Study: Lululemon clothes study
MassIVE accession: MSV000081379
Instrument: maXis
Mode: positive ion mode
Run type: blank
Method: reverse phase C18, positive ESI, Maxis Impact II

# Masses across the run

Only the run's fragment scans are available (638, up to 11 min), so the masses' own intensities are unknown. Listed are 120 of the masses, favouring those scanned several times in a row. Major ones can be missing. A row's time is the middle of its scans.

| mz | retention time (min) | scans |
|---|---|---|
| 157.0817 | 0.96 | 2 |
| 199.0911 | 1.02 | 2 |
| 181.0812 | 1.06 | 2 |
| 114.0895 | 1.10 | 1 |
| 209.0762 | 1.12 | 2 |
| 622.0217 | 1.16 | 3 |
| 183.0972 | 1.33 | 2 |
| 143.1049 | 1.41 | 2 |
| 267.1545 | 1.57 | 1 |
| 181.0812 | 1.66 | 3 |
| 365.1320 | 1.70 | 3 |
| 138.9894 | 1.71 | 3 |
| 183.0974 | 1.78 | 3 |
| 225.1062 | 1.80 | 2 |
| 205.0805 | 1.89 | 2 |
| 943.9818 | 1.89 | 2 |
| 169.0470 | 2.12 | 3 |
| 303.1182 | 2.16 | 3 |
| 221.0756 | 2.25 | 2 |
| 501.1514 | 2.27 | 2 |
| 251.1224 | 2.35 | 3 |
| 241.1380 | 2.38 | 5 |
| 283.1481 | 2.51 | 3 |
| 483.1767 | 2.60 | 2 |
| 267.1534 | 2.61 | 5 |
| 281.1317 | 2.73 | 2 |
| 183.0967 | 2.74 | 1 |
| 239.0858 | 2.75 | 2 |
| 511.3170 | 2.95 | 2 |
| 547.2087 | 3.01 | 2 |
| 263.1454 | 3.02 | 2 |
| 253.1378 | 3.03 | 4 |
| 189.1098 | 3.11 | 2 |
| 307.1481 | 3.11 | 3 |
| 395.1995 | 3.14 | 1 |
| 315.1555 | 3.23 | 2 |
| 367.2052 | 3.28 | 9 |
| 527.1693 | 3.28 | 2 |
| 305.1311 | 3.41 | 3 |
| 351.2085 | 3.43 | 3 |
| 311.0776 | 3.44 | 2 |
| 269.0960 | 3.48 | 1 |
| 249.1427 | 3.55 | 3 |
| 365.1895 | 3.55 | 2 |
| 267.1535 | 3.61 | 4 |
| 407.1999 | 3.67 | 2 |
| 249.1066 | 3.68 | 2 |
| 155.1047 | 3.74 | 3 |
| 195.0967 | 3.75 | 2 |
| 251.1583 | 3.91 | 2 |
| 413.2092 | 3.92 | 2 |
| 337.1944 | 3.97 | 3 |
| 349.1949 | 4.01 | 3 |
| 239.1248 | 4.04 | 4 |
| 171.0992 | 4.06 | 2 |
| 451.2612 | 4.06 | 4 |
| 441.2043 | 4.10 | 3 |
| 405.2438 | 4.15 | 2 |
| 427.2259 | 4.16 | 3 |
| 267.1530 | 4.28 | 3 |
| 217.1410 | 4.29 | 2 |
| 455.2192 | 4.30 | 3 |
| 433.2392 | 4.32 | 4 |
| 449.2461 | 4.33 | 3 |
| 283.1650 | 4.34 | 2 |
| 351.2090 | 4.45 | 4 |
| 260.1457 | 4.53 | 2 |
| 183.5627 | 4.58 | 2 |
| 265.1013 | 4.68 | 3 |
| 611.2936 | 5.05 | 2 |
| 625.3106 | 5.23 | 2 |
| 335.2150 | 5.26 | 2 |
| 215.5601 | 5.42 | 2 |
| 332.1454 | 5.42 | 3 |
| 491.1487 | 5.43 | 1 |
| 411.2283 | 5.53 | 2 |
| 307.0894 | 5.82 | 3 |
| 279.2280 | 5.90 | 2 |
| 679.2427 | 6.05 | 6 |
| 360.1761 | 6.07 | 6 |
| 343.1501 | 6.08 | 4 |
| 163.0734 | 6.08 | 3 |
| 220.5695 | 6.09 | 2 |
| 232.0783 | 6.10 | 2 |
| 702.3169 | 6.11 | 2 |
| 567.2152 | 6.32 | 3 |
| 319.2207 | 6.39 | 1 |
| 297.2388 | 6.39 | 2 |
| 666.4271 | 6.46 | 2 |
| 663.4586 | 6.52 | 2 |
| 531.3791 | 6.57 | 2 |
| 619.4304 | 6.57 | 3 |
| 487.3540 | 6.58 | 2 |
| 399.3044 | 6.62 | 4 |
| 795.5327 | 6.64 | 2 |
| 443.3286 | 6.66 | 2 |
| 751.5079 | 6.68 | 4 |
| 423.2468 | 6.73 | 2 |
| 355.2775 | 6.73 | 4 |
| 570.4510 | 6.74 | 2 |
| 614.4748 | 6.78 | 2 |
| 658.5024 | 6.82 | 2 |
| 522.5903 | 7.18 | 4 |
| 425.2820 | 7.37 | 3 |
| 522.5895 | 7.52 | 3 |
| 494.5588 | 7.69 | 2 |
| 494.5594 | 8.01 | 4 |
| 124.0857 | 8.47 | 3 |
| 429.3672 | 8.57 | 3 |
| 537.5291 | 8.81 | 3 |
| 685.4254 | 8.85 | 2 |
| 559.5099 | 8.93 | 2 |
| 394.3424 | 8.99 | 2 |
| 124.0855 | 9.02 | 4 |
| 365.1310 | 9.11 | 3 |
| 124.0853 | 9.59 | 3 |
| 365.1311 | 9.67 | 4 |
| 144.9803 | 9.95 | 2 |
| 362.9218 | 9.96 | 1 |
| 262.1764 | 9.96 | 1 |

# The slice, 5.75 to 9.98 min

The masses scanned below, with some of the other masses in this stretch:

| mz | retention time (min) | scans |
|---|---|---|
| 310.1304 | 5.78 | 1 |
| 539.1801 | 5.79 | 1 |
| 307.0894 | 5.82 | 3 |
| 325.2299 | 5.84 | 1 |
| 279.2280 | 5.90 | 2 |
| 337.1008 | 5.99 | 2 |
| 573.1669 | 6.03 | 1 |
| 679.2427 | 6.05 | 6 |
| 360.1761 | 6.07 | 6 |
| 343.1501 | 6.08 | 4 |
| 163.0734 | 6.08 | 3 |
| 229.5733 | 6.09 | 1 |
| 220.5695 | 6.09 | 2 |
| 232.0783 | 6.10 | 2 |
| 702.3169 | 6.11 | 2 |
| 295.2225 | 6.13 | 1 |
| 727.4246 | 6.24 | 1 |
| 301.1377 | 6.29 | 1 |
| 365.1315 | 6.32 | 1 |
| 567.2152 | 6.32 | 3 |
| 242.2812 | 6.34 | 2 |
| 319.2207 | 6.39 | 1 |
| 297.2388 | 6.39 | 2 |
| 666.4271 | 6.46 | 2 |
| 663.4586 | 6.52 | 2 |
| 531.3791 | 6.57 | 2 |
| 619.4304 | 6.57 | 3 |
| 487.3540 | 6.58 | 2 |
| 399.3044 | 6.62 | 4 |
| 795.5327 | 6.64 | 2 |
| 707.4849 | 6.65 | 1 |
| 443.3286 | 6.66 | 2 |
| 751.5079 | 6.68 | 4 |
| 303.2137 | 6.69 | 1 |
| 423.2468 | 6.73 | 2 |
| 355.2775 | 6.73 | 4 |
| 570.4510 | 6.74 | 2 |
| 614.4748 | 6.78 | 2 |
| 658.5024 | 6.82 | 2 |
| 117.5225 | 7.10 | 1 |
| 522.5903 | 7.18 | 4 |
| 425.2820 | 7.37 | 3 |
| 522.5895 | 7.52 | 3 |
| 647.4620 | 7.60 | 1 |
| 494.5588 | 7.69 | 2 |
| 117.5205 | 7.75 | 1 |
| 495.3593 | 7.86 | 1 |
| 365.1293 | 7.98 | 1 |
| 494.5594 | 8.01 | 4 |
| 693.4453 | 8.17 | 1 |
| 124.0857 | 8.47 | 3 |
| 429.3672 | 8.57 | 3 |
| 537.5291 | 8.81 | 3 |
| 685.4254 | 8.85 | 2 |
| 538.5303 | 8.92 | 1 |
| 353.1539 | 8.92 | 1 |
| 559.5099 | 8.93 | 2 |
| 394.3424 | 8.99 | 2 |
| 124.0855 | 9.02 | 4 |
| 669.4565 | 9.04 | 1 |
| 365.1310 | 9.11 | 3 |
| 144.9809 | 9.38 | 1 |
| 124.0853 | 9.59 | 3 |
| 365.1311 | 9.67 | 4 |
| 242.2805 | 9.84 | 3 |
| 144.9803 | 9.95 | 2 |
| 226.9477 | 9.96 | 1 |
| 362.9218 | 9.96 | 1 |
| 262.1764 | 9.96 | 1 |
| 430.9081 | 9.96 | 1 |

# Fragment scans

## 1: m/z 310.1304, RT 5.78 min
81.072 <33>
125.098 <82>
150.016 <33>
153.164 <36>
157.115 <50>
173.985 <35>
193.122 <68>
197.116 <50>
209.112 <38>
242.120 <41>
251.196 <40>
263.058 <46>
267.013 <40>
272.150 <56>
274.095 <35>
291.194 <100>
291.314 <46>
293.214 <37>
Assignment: Small ions: 153.164 C11H21+, 81.072 C6H9+. No confident formula. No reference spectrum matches.

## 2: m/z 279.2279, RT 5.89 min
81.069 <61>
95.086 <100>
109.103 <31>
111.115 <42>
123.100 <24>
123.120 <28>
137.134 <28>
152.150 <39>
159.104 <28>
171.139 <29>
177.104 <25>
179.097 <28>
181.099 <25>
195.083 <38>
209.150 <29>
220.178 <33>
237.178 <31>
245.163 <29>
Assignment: Ion formula C18H31O2+; adduct and structure open. This scan alone may not settle the call.

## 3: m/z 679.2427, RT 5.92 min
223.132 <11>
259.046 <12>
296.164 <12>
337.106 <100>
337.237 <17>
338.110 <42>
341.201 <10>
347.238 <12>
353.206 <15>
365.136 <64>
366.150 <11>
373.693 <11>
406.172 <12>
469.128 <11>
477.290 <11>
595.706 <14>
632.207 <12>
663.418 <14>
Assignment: Best ion formula, uncertain: C35H35N8O5S+.
Ranked candidates for C35H34N8O5S [M+H]+: 31% [C-]#[N+]C(=Cc1cc2c(s1)-c1ccc(N(C)CCOC(=O)NCc3ccc(COc4nc(N)nc5nc[nH]c45)cc3)cc1C2(C)C)C(=O)OC | 11% COC(=O)C(C#N)=Cc1cc2c(s1)-c1ccc(N(C)CCOC(=O)NCc3ccc(COc4nc(N)nc5nc[nH]c45)cc3)cc1C2(C)C | 58% none of these
Peak formulas, by exact mass: 632.207 C34H30N7O4S+

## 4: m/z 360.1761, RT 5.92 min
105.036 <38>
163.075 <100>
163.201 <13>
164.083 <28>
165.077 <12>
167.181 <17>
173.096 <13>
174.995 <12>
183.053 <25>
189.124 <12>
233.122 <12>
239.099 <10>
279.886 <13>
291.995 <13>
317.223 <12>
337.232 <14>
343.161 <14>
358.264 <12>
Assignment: Likely formula C20H25NO5 ([M+H]+, ion C20H26NO5+). This scan alone may not settle the call.
Peak formulas, by exact mass: 173.096 C12H13O+ | 165.077 C6H13O5+ | 163.075 C10H11O2+

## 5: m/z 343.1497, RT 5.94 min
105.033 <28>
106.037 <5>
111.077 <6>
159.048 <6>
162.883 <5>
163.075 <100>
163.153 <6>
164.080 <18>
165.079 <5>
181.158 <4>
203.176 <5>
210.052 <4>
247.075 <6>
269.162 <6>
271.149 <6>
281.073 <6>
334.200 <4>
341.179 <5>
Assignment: Elutes with scan 4, and the two masses fit one molecule, C20H25NO5, as [M+H]+ there and [M+H-NH3]+ here. Going by this scan only: [M+H]+ of C20H22O5; best candidate, uncertain: Di(propylene glycol) dibenzoate, CC(COCC(C)OC(=O)c1ccccc1)OC(=O)c1ccccc1. This scan alone may not settle the call.
Ranked candidates for C20H22O5 [M+H]+: 58% Di(propylene glycol) dibenzoate, CC(COCC(C)OC(=O)c1ccccc1)OC(=O)c1ccccc1 | 7% 2-(2-benzoyloxypropoxy)propyl benzoate, CC(COC(=O)c1ccccc1)OCC(C)OC(=O)c1ccccc1 | 4% 3-(3-benzoyloxypropoxy)propyl benzoate, O=C(OCCCOCCCOC(=O)c1ccccc1)c1ccccc1 | 31% none of these
Peak formulas, by exact mass: 247.075 C17H11O2+ | 163.075 C10H11O2+ | 105.033 C7H5O+

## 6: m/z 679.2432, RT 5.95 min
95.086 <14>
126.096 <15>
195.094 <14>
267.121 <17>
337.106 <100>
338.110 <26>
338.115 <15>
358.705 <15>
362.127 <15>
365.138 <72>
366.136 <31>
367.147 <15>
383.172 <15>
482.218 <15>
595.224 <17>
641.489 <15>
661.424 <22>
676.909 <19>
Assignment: Best ion formula, uncertain: C35H35N8O5S+.
Ranked candidates for C35H34N8O5S [M+H]+: 31% [C-]#[N+]C(=Cc1cc2c(s1)-c1ccc(N(C)CCOC(=O)NCc3ccc(COc4nc(N)nc5nc[nH]c45)cc3)cc1C2(C)C)C(=O)OC | 7% COC(=O)C(C#N)=Cc1cc2c(s1)-c1ccc(N(C)CCOC(=O)NCc3ccc(COc4nc(N)nc5nc[nH]c45)cc3)cc1C2(C)C | 62% none of these
Peak formulas, by exact mass: 95.086 C7H11+

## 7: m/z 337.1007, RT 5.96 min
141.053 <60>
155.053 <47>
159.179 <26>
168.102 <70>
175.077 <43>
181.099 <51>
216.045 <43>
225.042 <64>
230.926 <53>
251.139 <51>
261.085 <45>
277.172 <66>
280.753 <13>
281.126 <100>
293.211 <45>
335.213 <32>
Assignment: Best ion formula, uncertain: C18H18NaO5+. This ion alone may not settle the call.

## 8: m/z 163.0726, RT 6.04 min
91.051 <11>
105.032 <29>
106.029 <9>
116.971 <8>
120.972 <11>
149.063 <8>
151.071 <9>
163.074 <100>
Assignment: Best ion formula, uncertain: C8H12NaO2+.

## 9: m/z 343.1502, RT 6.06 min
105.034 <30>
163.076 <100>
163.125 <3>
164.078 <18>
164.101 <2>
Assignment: Elutes with scan 4, and the two masses fit one molecule, C20H25NO5, as [M+H]+ there and [M+H-NH3]+ here. Going by this scan only: [M+H]+ of C20H22O5; a weak lead is Di(propylene glycol) dibenzoate, CC(COCC(C)OC(=O)c1ccccc1)OC(=O)c1ccccc1 or something close to it. This scan alone may not settle the call.
Ranked candidates for C20H22O5 [M+H]+: 41% Di(propylene glycol) dibenzoate, CC(COCC(C)OC(=O)c1ccccc1)OC(=O)c1ccccc1 | 7% 2-(2-benzoyloxypropoxy)propyl benzoate, CC(COC(=O)c1ccccc1)OCC(C)OC(=O)c1ccccc1 | 7% 3-(3-benzoyloxypropoxy)propyl benzoate, O=C(OCCCOCCCOC(=O)c1ccccc1)c1ccccc1 | 45% none of these
Peak formulas, by exact mass: 163.076 C10H11O2+ | 105.034 C7H5O+

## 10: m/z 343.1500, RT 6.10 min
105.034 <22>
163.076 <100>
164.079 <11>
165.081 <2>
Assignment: Appears at about the same time as scan 4, and together they fit one molecule, C20H25NO5, as [M+H]+ there and [M+H-NH3]+ here. From this scan alone: [M+H]+ of C20H22O5; best candidate, uncertain: Di(propylene glycol) dibenzoate, CC(COCC(C)OC(=O)c1ccccc1)OC(=O)c1ccccc1. Likely class: Benzene and substituted derivatives.
Ranked candidates for C20H22O5 [M+H]+: 61% Di(propylene glycol) dibenzoate, CC(COCC(C)OC(=O)c1ccccc1)OC(=O)c1ccccc1 | 11% 2-(2-benzoyloxypropoxy)propyl benzoate, CC(COC(=O)c1ccccc1)OCC(C)OC(=O)c1ccccc1 | 10% 3-(3-benzoyloxypropoxy)propyl benzoate, O=C(OCCCOCCCOC(=O)c1ccccc1)c1ccccc1 | 9% 2-(1-benzoyloxypropan-2-yloxy)propyl benzoate, CC(COC(=O)c1ccccc1)OC(C)COC(=O)c1ccccc1 | 9% none of these
Peak formulas, by exact mass: 163.076 C10H11O2+ | 105.034 C7H5O+

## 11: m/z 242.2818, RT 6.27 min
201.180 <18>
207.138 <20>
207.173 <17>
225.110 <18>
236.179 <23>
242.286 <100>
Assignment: Best ion formula, uncertain: C16H36N+. This scan alone may not settle the call.

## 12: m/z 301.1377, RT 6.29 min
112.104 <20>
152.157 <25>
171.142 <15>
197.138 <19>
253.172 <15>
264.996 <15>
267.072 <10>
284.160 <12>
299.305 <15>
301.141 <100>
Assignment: Best ion formula, uncertain: C16H22NaO4+. This scan alone may not settle the call.

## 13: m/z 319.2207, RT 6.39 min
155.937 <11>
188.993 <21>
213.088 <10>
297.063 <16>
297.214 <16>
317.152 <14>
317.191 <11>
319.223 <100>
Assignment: Best ion formula, uncertain: C18H32NaO3+. This ion alone may not settle the call.

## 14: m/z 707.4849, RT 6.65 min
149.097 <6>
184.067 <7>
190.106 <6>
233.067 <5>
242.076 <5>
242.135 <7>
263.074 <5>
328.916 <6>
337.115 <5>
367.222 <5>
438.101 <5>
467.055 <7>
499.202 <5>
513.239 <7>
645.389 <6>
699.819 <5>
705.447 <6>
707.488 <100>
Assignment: Best ion formula, uncertain: C35H72NaO12+. This ion alone may not settle the call.

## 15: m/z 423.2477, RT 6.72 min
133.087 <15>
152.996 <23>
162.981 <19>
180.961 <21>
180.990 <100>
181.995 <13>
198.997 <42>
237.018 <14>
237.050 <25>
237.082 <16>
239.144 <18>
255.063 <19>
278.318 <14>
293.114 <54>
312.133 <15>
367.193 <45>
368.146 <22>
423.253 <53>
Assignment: [M+H]+ of C20H39O7P, probably dibutyl 2-dibutoxyphosphorylbutanedioate, CCCCOC(=O)CC(C(=O)OCCCC)P(=O)(OCCCC)OCCCC.
Ranked candidates for C20H39O7P [M+H]+: 70% dibutyl 2-dibutoxyphosphorylbutanedioate, CCCCOC(=O)CC(C(=O)OCCCC)P(=O)(OCCCC)OCCCC | 30% none of these
Peak formulas, by exact mass: 423.253 precursor | 367.193 C16H32O7P+ | 293.114 C12H22O6P+ | 255.063 C8H16O7P+ | 237.050 C8H14O6P+ | 180.990 C4H6O6P+ | 162.981 C4H4O5P+ | 152.996 C3H6O5P+ | 133.087 C6H13O3+

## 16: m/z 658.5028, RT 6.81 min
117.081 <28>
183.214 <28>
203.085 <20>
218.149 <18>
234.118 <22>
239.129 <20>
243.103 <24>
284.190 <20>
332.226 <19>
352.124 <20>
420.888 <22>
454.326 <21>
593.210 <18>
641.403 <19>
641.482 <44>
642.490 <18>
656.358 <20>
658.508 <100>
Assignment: Best ion formula, uncertain: C33H72NO11+. This scan alone may not settle the call.

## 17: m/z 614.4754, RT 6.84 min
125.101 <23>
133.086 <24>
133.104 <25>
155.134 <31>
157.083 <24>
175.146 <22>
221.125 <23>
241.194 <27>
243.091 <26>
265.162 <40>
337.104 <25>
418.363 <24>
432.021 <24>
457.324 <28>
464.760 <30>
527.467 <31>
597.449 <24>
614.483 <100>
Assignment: Best ion formula, uncertain: C31H68NO10+. This scan alone may not settle the call.

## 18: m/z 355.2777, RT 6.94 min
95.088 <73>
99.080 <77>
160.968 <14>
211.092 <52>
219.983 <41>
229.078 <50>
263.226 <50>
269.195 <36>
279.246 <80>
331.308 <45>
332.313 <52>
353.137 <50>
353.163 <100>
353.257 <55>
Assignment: Best ion formula, uncertain: C19H40NaO4+. This ion alone may not settle the call.

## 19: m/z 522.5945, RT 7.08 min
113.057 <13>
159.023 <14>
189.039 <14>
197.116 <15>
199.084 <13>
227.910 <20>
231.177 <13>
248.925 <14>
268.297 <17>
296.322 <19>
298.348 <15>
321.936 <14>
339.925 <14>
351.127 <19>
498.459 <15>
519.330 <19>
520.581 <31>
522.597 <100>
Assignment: Best ion formula, uncertain: C36H76N+. This scan alone may not settle the call. Some main peaks are unassigned, so the spectrum may be mixed.

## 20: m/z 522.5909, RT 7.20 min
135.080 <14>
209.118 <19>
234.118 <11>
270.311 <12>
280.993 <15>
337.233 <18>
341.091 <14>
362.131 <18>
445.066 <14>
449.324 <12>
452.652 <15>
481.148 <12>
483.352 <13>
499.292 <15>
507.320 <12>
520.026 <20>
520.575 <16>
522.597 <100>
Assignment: Best ion formula, uncertain: C36H76N+. This scan alone may not settle the call. Some main peaks are unassigned, so the spectrum may be mixed.

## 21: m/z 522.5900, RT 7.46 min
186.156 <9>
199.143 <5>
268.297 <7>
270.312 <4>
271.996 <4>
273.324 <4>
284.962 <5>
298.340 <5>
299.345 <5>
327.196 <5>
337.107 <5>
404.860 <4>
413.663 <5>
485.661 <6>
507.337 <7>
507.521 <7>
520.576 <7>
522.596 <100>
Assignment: Best ion formula, uncertain: C36H76N+. This scan alone may not settle the call.

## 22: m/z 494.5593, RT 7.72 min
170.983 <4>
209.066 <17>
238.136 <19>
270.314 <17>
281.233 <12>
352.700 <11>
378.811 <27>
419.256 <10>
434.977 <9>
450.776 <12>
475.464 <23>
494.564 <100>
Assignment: Best ion formula, uncertain: C34H72N+. This scan alone may not settle the call.

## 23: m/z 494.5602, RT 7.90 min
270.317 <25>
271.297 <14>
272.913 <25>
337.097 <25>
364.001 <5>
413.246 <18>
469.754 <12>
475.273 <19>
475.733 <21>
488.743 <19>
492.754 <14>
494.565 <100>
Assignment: Best ion formula, uncertain: C34H72N+. This scan alone may not settle the call.

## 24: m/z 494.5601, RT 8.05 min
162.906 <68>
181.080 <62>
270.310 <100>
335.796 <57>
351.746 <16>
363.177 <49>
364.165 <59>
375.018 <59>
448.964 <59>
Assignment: Best ion formula, uncertain: C34H72N+. This scan alone may not settle the call. Some main peaks are unassigned, so the spectrum may be mixed.

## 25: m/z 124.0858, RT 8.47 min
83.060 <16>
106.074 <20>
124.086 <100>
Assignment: Ion formula C6H10N3+; adduct and structure open. This scan alone may not settle the call.

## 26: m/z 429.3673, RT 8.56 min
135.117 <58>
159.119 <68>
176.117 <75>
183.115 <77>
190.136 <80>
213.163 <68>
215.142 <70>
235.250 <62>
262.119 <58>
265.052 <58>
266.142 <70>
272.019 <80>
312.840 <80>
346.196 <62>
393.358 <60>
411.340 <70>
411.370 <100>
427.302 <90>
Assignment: Best ion formula, uncertain: C29H49O2+. This scan alone may not settle the call.

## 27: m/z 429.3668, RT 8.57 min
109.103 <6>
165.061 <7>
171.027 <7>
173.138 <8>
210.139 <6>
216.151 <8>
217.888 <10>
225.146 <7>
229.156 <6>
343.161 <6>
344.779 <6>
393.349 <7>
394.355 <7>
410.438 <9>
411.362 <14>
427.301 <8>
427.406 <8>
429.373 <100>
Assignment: Best ion formula, uncertain: C29H49O2+. This scan alone may not settle the call.

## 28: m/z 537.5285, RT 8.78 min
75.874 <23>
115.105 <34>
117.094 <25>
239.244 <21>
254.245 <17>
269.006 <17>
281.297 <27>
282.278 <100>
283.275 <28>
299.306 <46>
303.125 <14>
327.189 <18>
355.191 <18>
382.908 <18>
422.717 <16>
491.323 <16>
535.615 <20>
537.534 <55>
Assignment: Best ion formula, uncertain: C34H69N2O2+. This scan alone may not settle the call. Some main peaks are unassigned, so the spectrum may be mixed.

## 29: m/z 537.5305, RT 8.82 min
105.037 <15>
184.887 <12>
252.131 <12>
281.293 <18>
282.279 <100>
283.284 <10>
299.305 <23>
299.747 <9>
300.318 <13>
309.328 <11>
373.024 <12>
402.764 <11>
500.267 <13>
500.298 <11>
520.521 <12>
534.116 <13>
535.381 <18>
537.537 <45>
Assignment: [M+H]+ of C34H68N2O2; a weak lead is N-[2-(hexadecanoylamino)ethyl]hexadecanamide, CCCCCCCCCCCCCCCC(=O)NCCNC(=O)CCCCCCCCCCCCCCC or something close to it. Likely class: Fatty Acyls. This scan alone may not settle the call.
Peak formulas, by exact mass: 537.537 precursor | 309.328 C20H41N2+ | 299.305 C18H39N2O+ | 282.279 C18H36NO+ | 281.293 C18H37N2+

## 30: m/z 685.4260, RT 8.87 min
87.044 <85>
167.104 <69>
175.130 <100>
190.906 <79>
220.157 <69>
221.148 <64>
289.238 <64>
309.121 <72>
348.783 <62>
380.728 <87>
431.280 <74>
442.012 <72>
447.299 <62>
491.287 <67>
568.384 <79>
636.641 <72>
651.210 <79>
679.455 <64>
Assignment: Best ion formula, uncertain: C42H63NaO4P+. This ion alone may not settle the call.

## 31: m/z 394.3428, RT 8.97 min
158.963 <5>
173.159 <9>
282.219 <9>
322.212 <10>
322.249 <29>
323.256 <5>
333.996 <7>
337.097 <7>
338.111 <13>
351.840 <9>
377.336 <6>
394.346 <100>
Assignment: Best ion formula, uncertain: C28H44N+. This scan alone may not settle the call.

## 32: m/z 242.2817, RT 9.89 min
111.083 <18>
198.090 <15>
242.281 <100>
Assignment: Best ion formula, uncertain: C16H36N+. This scan alone may not settle the call.

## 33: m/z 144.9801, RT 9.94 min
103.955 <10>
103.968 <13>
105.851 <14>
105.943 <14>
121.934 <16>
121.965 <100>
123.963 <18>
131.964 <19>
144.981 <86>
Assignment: Likely iron adduct ion: FeC3H7NO2+. This scan alone may not settle the call.

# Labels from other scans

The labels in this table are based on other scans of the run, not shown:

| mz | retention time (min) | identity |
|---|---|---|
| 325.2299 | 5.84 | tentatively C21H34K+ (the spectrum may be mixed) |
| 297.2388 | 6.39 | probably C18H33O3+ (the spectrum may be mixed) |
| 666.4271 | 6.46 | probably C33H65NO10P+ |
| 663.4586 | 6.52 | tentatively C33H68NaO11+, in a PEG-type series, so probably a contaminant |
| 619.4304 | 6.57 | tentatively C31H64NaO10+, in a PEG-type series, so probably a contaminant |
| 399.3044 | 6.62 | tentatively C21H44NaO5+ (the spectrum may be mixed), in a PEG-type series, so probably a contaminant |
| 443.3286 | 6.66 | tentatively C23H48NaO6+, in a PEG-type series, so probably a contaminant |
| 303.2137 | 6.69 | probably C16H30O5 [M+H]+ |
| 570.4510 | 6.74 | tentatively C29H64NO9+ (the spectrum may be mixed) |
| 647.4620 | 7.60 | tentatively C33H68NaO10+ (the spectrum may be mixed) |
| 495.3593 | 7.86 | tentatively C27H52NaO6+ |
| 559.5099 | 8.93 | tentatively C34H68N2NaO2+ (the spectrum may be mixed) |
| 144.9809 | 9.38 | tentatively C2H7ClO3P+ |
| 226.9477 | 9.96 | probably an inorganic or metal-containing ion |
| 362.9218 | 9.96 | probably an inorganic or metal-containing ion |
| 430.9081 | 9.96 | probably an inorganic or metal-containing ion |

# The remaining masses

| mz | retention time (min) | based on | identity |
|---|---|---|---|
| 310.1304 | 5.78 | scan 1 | not assigned |
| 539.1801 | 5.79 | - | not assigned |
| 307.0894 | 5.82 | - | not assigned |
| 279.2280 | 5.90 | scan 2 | probably C18H31O2+ |
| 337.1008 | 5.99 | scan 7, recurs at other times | tentatively C18H18NaO5+ (perhaps background, or a peak's tail) |
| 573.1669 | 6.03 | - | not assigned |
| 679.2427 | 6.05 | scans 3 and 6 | tentatively C35H35N8O5S+ |
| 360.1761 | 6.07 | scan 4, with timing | probably [M+NH4]+ of the molecule that gives 343.1501 (tentatively Di(propylene glycol) dibenzoate), usually a lab contaminant |
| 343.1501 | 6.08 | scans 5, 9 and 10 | tentatively Di(propylene glycol) dibenzoate, C20H22O5 [M+H]+, usually a lab contaminant |
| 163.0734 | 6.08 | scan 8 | tentatively C8H12NaO2+ |
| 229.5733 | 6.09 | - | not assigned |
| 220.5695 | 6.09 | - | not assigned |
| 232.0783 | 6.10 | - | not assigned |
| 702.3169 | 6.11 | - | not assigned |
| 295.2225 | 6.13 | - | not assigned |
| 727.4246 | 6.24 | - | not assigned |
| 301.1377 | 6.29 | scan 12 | tentatively C16H22NaO4+ |
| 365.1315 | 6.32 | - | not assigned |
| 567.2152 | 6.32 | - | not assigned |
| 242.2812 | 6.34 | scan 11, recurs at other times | tentatively C16H36N+ (perhaps background, or a peak's tail) |
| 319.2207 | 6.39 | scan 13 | tentatively C18H32NaO3+ |
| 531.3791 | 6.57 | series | likely an ethoxylated polymer, one of a series with steps of C2H4O |
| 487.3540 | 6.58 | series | likely an ethoxylated polymer, one of a series with steps of C2H4O |
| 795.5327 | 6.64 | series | likely an ethoxylated polymer, one of a series with steps of C2H4O |
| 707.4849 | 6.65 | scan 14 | tentatively C35H72NaO12+, in a PEG-type series, so probably a contaminant |
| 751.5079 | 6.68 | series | likely an ethoxylated polymer, one of a series with steps of C2H4O |
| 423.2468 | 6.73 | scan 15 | likely dibutyl 2-dibutoxyphosphorylbutanedioate, C20H39O7P [M+H]+, usually a lab contaminant |
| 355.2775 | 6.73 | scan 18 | tentatively C19H40NaO4+, in a PEG-type series, so probably a contaminant |
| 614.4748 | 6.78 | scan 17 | tentatively C31H68NO10+ |
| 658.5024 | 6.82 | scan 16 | tentatively C33H72NO11+ |
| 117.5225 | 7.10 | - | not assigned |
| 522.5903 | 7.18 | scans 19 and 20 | tentatively C36H76N+ (the spectrum may be mixed) |
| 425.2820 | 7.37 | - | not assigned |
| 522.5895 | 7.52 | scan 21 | tentatively C36H76N+ |
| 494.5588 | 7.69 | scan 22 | tentatively C34H72N+ |
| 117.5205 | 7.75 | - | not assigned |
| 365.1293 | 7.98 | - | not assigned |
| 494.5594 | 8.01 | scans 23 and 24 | tentatively C34H72N+ |
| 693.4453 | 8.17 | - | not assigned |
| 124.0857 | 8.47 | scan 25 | probably C6H10N3+ |
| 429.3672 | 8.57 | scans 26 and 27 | tentatively C29H49O2+ |
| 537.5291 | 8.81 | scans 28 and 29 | tentatively N-[2-(hexadecanoylamino)ethyl]hexadecanamide or an isomer, C34H68N2O2 [M+H]+, usually a lab contaminant |
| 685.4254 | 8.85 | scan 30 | tentatively C42H63NaO4P+ |
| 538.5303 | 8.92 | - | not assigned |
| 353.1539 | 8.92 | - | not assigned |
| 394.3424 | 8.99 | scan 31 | tentatively C28H44N+ |
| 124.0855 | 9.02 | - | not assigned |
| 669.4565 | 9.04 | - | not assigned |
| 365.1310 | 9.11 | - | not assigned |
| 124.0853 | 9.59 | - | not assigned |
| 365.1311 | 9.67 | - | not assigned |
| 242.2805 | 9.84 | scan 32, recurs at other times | tentatively C16H36N+ (perhaps background, or a peak's tail) |
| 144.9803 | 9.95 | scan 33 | probably an iron adduct ion |
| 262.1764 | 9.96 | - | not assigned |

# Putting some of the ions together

- At 6.08 min, 2 masses probably come from one molecule, tentatively Di(propylene glycol) dibenzoate (C20H22O5), usually a lab contaminant: 343.1501 [M+H]+ and 360.1761 [M+NH4]+.